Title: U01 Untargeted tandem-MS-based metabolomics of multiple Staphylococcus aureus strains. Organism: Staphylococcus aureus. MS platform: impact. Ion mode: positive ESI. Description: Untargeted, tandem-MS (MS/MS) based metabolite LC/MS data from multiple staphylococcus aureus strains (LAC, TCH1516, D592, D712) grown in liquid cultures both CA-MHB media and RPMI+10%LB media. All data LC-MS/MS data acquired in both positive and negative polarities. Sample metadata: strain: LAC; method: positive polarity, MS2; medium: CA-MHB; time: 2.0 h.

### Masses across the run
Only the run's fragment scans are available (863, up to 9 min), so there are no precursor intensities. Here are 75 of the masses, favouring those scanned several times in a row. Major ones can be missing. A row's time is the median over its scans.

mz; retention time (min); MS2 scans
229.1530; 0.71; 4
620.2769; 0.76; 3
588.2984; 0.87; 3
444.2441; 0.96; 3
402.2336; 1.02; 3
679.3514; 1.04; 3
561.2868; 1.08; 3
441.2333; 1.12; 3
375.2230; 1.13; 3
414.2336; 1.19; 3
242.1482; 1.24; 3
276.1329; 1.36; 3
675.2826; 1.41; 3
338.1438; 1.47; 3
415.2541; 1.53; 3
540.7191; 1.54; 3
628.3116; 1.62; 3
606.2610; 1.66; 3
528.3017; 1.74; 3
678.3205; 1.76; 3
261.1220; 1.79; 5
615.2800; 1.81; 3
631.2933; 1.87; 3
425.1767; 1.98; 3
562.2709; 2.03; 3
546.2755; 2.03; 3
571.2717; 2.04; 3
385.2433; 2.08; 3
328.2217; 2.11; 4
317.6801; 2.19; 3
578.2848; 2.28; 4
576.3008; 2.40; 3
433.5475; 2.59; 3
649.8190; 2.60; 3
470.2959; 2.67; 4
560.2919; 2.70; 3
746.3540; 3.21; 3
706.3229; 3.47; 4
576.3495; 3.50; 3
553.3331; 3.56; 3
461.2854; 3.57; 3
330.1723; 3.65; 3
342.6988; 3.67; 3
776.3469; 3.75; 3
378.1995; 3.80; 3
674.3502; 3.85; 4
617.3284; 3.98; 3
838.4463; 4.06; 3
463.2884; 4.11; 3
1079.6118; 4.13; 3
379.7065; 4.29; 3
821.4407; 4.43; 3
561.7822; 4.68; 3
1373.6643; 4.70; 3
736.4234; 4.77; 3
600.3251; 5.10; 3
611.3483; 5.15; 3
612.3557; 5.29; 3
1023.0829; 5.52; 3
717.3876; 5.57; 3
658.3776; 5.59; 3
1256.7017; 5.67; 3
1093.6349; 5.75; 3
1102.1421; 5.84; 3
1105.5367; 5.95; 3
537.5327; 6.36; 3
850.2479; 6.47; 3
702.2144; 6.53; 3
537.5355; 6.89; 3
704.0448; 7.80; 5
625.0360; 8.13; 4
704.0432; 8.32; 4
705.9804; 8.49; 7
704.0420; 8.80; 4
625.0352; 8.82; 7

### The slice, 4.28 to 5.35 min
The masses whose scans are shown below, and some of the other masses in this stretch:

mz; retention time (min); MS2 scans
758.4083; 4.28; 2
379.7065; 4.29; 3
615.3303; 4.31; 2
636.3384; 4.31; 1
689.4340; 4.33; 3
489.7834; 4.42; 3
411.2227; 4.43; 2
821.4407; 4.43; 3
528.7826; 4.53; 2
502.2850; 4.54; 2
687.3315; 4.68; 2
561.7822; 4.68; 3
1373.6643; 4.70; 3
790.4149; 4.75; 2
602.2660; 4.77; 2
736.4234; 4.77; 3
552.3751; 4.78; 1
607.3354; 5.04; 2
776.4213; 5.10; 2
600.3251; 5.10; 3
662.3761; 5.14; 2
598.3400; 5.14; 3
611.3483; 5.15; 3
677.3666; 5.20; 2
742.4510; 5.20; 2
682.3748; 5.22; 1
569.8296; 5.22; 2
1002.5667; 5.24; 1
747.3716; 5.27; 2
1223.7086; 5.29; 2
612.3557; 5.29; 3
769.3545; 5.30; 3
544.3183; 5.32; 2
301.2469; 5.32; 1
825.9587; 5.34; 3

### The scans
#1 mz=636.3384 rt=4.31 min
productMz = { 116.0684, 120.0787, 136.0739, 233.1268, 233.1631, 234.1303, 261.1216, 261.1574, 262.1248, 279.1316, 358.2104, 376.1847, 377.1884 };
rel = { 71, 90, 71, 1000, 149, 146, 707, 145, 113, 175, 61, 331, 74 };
Ion C34H46N5O7+, likely [M+H]+ of C34H45N5O7; structure open.
Fragment ions:
  m/z 233.1268 C13H17N2O2+
  m/z 233.1631 C14H21N2O+
  m/z 261.1216 C14H17N2O3+
  m/z 261.1574 C15H21N2O2+
  m/z 279.1316 C14H19N2O4+
  m/z 358.2104 C20H28N3O3+
  m/z 376.1847 C19H26N3O5+
Possible structures for C34H45N5O7 [M+H]+ (probability):
  CCC(C)C(NC(=O)C(N)Cc1ccccc1)C(=O)N1CCCC1C(=O)NC(Cc1ccc(O)cc1)C(=O)N1CCCC1C(=O)O (in silico) 0.07
  CC(C)CC(NC(=O)C(N)Cc1ccccc1)C(=O)N1CCCC1C(=O)NC(Cc1ccc(O)cc1)C(=O)N1CCCC1C(=O)O (in silico) 0.05
  not listed 0.88

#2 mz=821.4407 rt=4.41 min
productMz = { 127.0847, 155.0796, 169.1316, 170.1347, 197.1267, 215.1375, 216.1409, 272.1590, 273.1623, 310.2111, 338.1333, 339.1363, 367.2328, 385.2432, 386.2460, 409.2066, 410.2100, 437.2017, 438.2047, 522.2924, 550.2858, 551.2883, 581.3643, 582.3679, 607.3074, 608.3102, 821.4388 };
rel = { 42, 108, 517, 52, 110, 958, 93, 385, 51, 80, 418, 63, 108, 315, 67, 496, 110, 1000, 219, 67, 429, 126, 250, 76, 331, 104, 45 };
Ion C38H61N8O12+, likely [M+H]+ of C38H60N8O12; structure open.
Fragment ions:
  m/z 197.1267 C10H17N2O2+
  m/z 215.1375 C10H19N2O3+
  m/z 310.2111 C16H28N3O3+
  m/z 821.4388 precursor
Possible structures for C38H60N8O12 [M+H]+ (probability):
  CC(C)CC(NC(=O)C(NC(=O)C1CCCN1C(=O)C(CCC(=O)O)NC(=O)C1CCC(=O)N1)C(C)C)C(=O)NCC(=O)N1CCCC1C(=O)NC(C(=O)O)C(C)C (in silico) 0.20
  not listed 0.80

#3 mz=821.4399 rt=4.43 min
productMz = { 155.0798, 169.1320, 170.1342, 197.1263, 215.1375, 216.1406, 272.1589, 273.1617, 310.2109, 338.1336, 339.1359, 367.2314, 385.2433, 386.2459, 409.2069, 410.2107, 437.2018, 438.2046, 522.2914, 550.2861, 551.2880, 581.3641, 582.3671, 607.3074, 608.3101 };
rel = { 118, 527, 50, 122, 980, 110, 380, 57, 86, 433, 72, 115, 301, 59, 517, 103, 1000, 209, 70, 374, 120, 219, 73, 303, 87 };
Ion C38H61N8O12+, likely [M+H]+ of C38H60N8O12; structure open.
Fragment ions:
  m/z 155.0798 C7H11N2O2+
  m/z 169.1320 C9H17N2O+
  m/z 215.1375 C10H19N2O3+
  m/z 310.2109 C16H28N3O3+
Possible structures for C38H60N8O12 [M+H]+ (probability):
  CC(C)CC(NC(=O)C(NC(=O)C1CCCN1C(=O)C(CCC(=O)O)NC(=O)C1CCC(=O)N1)C(C)C)C(=O)NCC(=O)N1CCCC1C(=O)NC(C(=O)O)C(C)C (in silico) 0.20
  not listed 0.80

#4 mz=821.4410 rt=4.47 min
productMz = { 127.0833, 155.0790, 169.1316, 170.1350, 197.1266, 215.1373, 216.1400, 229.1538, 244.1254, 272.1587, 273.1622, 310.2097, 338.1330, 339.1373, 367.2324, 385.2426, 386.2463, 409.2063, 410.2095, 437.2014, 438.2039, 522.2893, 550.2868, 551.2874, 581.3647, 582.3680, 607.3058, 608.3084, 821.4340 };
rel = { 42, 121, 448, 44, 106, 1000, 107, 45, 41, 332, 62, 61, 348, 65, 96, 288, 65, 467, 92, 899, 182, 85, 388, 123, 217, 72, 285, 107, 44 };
Ion C38H61N8O12+, likely [M+H]+ of C38H60N8O12; structure open.
Fragment ions:
  m/z 197.1266 C10H17N2O2+
  m/z 215.1373 C10H19N2O3+
  m/z 229.1538 C11H21N2O3+
  m/z 244.1254 C5H18N5O6+
  m/z 310.2097 C16H28N3O3+
  m/z 821.4340 precursor
Possible structures for C38H60N8O12 [M+H]+ (probability):
  CC(C)CC(NC(=O)C(NC(=O)C1CCCN1C(=O)C(CCC(=O)O)NC(=O)C1CCC(=O)N1)C(C)C)C(=O)NCC(=O)N1CCCC1C(=O)NC(C(=O)O)C(C)C (in silico) 0.20
  not listed 0.80

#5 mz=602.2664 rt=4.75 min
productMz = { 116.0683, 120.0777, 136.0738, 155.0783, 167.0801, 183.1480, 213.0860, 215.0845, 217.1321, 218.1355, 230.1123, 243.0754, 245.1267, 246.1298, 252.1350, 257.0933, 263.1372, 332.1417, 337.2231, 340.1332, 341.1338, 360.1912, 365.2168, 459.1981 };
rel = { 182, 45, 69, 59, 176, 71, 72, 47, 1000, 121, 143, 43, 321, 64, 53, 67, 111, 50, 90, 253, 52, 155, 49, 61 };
Ion C29H40N5O7S+, likely [M+H]+ of C29H39N5O7S; structure open.
Fragment ions:
  m/z 167.0801 C8H11N2O2+
  m/z 183.1480 C10H19N2O+
  m/z 213.0860 C9H13N2O4+
  m/z 217.1321 C13H17N2O+
  m/z 230.1123 C9H16N3O4+
  m/z 245.1267 C14H17N2O2+
  m/z 263.1372 C14H19N2O3+
  m/z 459.1981 C26H27N4O4+
Possible structures for C29H39N5O7S [M+H]+ (probability):
  CSCCC(NC(=O)C1CCC(=O)N1)C(=O)N1CCCC1C(=O)NC(Cc1ccccc1)C(=O)N1CCCC1C(=O)O (in silico) 0.22
  not listed 0.78

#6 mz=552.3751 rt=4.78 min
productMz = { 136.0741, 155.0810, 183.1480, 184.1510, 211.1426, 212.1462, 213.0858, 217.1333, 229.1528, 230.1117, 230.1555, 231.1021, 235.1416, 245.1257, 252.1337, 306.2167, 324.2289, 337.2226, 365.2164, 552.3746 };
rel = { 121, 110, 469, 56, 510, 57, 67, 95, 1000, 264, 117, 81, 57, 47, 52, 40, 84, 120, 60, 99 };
Ion C28H50N5O6+, likely [M+H]+ of C28H49N5O6; structure open.
Fragment ions:
  m/z 136.0741 C8H10NO+
  m/z 155.0810 C7H11N2O2+
  m/z 183.1480 C10H19N2O+
  m/z 211.1426 C11H19N2O2+
  m/z 213.0858 C9H13N2O4+
  m/z 217.1333 C13H17N2O+
  m/z 229.1528 C11H21N2O3+
  m/z 230.1117 C9H16N3O4+
  m/z 231.1021 C14H15O3+
  m/z 252.1337 C12H18N3O3+
  m/z 306.2167 C17H28N3O2+
  m/z 324.2289 C17H30N3O3+
  m/z 337.2226 C17H29N4O3+
  m/z 365.2164 C18H29N4O4+
  m/z 552.3746 precursor
Possible structures for C28H49N5O6 [M+H]+ (probability):
  CC(C)CC(N)C(=O)N1CCCC1C(=O)NC(CC(C)C)C(=O)N1CCCC1C(=O)NC(CC(C)C)C(=O)O 0.11
  CCC(C)C(N)C(=O)N1CCCC1C(=O)NC(C(=O)N1CCCC1C(=O)NC(C(=O)O)C(C)CC)C(C)CC (in silico) 0.04
  not listed 0.85

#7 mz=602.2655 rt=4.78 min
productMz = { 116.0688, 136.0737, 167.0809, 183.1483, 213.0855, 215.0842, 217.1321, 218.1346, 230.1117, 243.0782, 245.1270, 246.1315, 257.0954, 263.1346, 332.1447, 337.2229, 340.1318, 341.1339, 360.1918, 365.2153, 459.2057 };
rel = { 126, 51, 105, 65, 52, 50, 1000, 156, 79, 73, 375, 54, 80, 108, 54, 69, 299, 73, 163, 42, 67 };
Ion C29H40N5O7S+, likely [M+H]+ of C29H39N5O7S; structure open.
Fragment ions:
  m/z 167.0809 C8H11N2O2+
  m/z 183.1483 C10H19N2O+
  m/z 213.0855 C9H13N2O4+
  m/z 217.1321 C13H17N2O+
  m/z 230.1117 C9H16N3O4+
  m/z 245.1270 C14H17N2O2+
  m/z 263.1346 C9H19N4O5+
  m/z 340.1318 C15H22N3O4S+
Possible structures for C29H39N5O7S [M+H]+ (probability):
  CSCCC(NC(=O)C1CCC(=O)N1)C(=O)N1CCCC1C(=O)NC(Cc1ccccc1)C(=O)N1CCCC1C(=O)O (in silico) 0.22
  not listed 0.78

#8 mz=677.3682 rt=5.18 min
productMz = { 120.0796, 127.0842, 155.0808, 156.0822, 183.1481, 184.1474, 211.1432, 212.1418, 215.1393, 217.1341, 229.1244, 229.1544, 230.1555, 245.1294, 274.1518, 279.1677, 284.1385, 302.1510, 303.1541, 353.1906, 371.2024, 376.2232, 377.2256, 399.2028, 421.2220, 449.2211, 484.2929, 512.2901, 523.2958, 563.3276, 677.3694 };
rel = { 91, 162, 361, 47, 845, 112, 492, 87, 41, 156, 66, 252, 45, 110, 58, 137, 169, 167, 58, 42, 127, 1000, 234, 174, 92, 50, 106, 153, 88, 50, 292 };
Ion C36H49N6O7+, likely [M+H]+ of C36H48N6O7; structure open.
Fragment ions:
  m/z 120.0796 C8H10N+
  m/z 155.0808 C7H11N2O2+
  m/z 183.1481 C10H19N2O+
  m/z 211.1432 C11H19N2O2+
  m/z 212.1418 C15H18N+
  m/z 215.1393 C10H19N2O3+
  m/z 217.1341 C13H17N2O+
  m/z 229.1544 C11H21N2O3+
  m/z 279.1677 C15H23N2O3+
  m/z 284.1385 C16H18N3O2+
  m/z 512.2901 C32H38N3O3+
  m/z 677.3694 precursor

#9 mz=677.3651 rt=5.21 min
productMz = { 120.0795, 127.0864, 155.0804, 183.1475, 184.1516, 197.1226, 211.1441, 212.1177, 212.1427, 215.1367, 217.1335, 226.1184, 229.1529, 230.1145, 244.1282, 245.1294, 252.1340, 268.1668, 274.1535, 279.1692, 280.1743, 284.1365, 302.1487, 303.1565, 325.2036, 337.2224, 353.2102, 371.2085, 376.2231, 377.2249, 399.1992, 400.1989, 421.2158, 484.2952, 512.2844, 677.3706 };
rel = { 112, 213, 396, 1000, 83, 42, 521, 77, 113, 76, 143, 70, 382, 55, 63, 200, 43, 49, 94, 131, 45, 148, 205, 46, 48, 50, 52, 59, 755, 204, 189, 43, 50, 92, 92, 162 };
Ion C36H49N6O7+, likely [M+H]+ of C36H48N6O7; structure open.
Fragment ions:
  m/z 120.0795 C8H10N+
  m/z 127.0864 C6H11N2O+
  m/z 155.0804 C7H11N2O2+
  m/z 183.1475 C10H19N2O+
  m/z 197.1226 C5H17N4O4+
  m/z 211.1441 C11H19N2O2+
  m/z 212.1177 C13H14N3+
  m/z 212.1427 C15H18N+
  m/z 217.1335 C13H17N2O+
  m/z 226.1184 C10H16N3O3+
  m/z 229.1529 C11H21N2O3+
  m/z 244.1282 C10H18N3O4+
  m/z 252.1340 C12H18N3O3+
  m/z 274.1535 C15H20N3O2+
  m/z 279.1692 C15H23N2O3+
  m/z 302.1487 C16H20N3O3+
  m/z 325.2036 C19H25N4O+
Possible structures for C36H48N6O7 [M+H]+ (probability):
  CC(C)CC(NC(=O)C1CCCN1C(=O)C(Cc1ccccc1)NC(=O)C1CCCN1C(=O)CN)C(=O)NC(Cc1ccccc1)C(=O)O (in silico) 0.07
  CCC(C)C(NC(=O)C1CCCN1C(=O)C(Cc1ccccc1)NC(=O)C1CCCN1C(=O)CN)C(=O)NC(Cc1ccccc1)C(=O)O (in silico) 0.04
  not listed 0.89

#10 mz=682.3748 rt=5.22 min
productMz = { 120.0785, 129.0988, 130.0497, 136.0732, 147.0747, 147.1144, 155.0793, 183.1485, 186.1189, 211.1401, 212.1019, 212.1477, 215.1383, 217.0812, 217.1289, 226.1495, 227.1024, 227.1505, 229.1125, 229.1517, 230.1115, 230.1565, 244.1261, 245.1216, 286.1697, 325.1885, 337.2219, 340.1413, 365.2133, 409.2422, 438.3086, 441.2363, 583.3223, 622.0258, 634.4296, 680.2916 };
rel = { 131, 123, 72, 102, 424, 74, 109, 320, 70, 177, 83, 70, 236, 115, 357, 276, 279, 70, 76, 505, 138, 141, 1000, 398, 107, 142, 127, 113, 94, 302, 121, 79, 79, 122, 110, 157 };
Small ions: 147.0747 C5H11N2O3+, 130.0497 C5H8NO3+.

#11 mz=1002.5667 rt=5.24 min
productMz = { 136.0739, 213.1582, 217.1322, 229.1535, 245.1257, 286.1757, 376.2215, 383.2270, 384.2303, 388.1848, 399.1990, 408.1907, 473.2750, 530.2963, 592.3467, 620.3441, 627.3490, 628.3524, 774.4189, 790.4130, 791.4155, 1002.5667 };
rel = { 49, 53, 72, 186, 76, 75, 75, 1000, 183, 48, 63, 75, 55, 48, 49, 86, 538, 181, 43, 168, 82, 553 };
Ion C52H76N9O11+, likely [M+H]+ of C52H75N9O11; structure open.
Fragment ions:
  m/z 213.1582 C11H21N2O2+
  m/z 217.1322 C13H17N2O+
  m/z 229.1535 C11H21N2O3+
  m/z 1002.5667 precursor

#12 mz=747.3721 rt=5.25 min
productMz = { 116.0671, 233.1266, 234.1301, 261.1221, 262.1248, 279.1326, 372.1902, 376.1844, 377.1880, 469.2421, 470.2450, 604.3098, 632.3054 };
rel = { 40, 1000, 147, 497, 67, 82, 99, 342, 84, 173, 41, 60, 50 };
Ion C39H51N6O9+, likely [M+H]+ of C39H50N6O9; structure open.
Fragment ions:
  m/z 233.1266 C13H17N2O2+
  m/z 261.1221 C14H17N2O3+
  m/z 372.1902 C20H26N3O4+
  m/z 376.1844 C19H26N3O5+
  m/z 632.3054 C34H42N5O7+

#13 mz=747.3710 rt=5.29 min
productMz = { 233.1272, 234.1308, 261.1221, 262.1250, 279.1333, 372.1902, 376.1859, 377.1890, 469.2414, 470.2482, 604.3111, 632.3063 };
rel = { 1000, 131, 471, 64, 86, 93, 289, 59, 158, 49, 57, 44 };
Ion C39H51N6O9+, likely [M+H]+ of C39H50N6O9; structure open.
Fragment ions:
  m/z 233.1272 C13H17N2O2+
  m/z 261.1221 C14H17N2O3+
  m/z 372.1902 C20H26N3O4+
  m/z 632.3063 C34H42N5O7+

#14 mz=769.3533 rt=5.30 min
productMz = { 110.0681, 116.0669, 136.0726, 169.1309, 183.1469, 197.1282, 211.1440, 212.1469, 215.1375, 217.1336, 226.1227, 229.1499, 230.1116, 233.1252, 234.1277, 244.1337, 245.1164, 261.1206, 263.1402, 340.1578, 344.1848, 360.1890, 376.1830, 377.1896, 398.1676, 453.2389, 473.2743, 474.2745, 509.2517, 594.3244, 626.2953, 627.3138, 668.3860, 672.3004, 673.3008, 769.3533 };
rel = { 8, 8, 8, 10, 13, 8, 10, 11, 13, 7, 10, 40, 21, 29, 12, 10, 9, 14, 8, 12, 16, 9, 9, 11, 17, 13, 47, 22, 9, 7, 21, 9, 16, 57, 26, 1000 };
Elutes with scan 12, and together they fit one molecule, C39H50N6O9, as [M+H]+ there and [M+Na]+ here. So this ion is probably C39H50N6NaO9+.
Fragment ions:
  m/z 110.0681 C3H9N3Na+
  m/z 136.0726 C6H11NNaO+
  m/z 169.1309 C7H18N2NaO+
  m/z 212.1469 C7H19N5NaO+
  m/z 215.1375 C10H19N2O3+
  m/z 217.1336 C13H17N2O+
  m/z 226.1227 C15H16NO+
  m/z 229.1499 C9H22N2NaO3+
  m/z 244.1337 C15H18NO2+
  m/z 245.1164 C15H17O3+
  m/z 769.3533 precursor

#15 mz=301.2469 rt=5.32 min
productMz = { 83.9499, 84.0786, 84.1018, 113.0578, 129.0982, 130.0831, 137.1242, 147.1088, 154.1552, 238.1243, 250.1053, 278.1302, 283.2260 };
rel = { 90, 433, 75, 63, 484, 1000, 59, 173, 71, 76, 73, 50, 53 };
Composition C16H33N2O3+; not identified further. This scan alone may not settle the call. Much of the strong signal is not assigned to this ion.

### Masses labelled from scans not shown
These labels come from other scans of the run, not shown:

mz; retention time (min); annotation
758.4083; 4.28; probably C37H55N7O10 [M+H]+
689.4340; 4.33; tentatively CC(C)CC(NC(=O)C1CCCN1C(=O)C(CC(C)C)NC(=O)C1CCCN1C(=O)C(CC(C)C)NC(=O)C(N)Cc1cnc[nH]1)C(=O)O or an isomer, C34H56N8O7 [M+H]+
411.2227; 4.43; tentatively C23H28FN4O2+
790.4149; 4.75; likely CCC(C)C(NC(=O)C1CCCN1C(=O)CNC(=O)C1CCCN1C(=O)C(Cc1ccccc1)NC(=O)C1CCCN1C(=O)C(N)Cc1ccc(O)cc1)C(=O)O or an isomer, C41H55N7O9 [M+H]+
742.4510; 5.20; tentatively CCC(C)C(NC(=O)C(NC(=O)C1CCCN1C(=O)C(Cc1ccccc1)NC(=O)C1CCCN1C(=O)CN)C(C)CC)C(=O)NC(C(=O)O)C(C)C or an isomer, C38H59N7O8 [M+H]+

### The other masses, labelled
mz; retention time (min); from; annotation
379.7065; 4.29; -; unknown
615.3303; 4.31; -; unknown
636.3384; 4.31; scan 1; probably C34H45N5O7 [M+H]+
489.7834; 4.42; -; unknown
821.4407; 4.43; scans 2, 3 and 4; probably C38H60N8O12 [M+H]+
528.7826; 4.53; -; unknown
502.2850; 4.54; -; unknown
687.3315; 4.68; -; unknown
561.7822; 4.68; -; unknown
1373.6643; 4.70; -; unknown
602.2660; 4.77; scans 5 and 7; probably C29H39N5O7S [M+H]+
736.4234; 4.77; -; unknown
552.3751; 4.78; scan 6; probably C28H49N5O6 [M+H]+
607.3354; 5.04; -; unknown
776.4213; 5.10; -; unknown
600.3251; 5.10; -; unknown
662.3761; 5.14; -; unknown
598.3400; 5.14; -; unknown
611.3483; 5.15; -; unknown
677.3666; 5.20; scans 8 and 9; probably C36H48N6O7 [M+H]+
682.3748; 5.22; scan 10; unknown
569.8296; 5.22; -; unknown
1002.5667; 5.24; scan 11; probably C52H75N9O11 [M+H]+
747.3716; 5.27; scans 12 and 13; probably C39H50N6O9 [M+H]+
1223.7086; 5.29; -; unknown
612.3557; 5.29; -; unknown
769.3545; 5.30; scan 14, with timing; probably [M+Na]+ of the molecule that gives 747.3716 (C39H50N6O9)
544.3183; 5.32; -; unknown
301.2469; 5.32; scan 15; probably C16H33N2O3+ (the spectrum may be mixed)
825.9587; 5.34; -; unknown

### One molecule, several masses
- At 5.27 min, 2 masses probably come from one molecule, C39H50N6O9: 747.3716 [M+H]+ and 769.3545 [M+Na]+.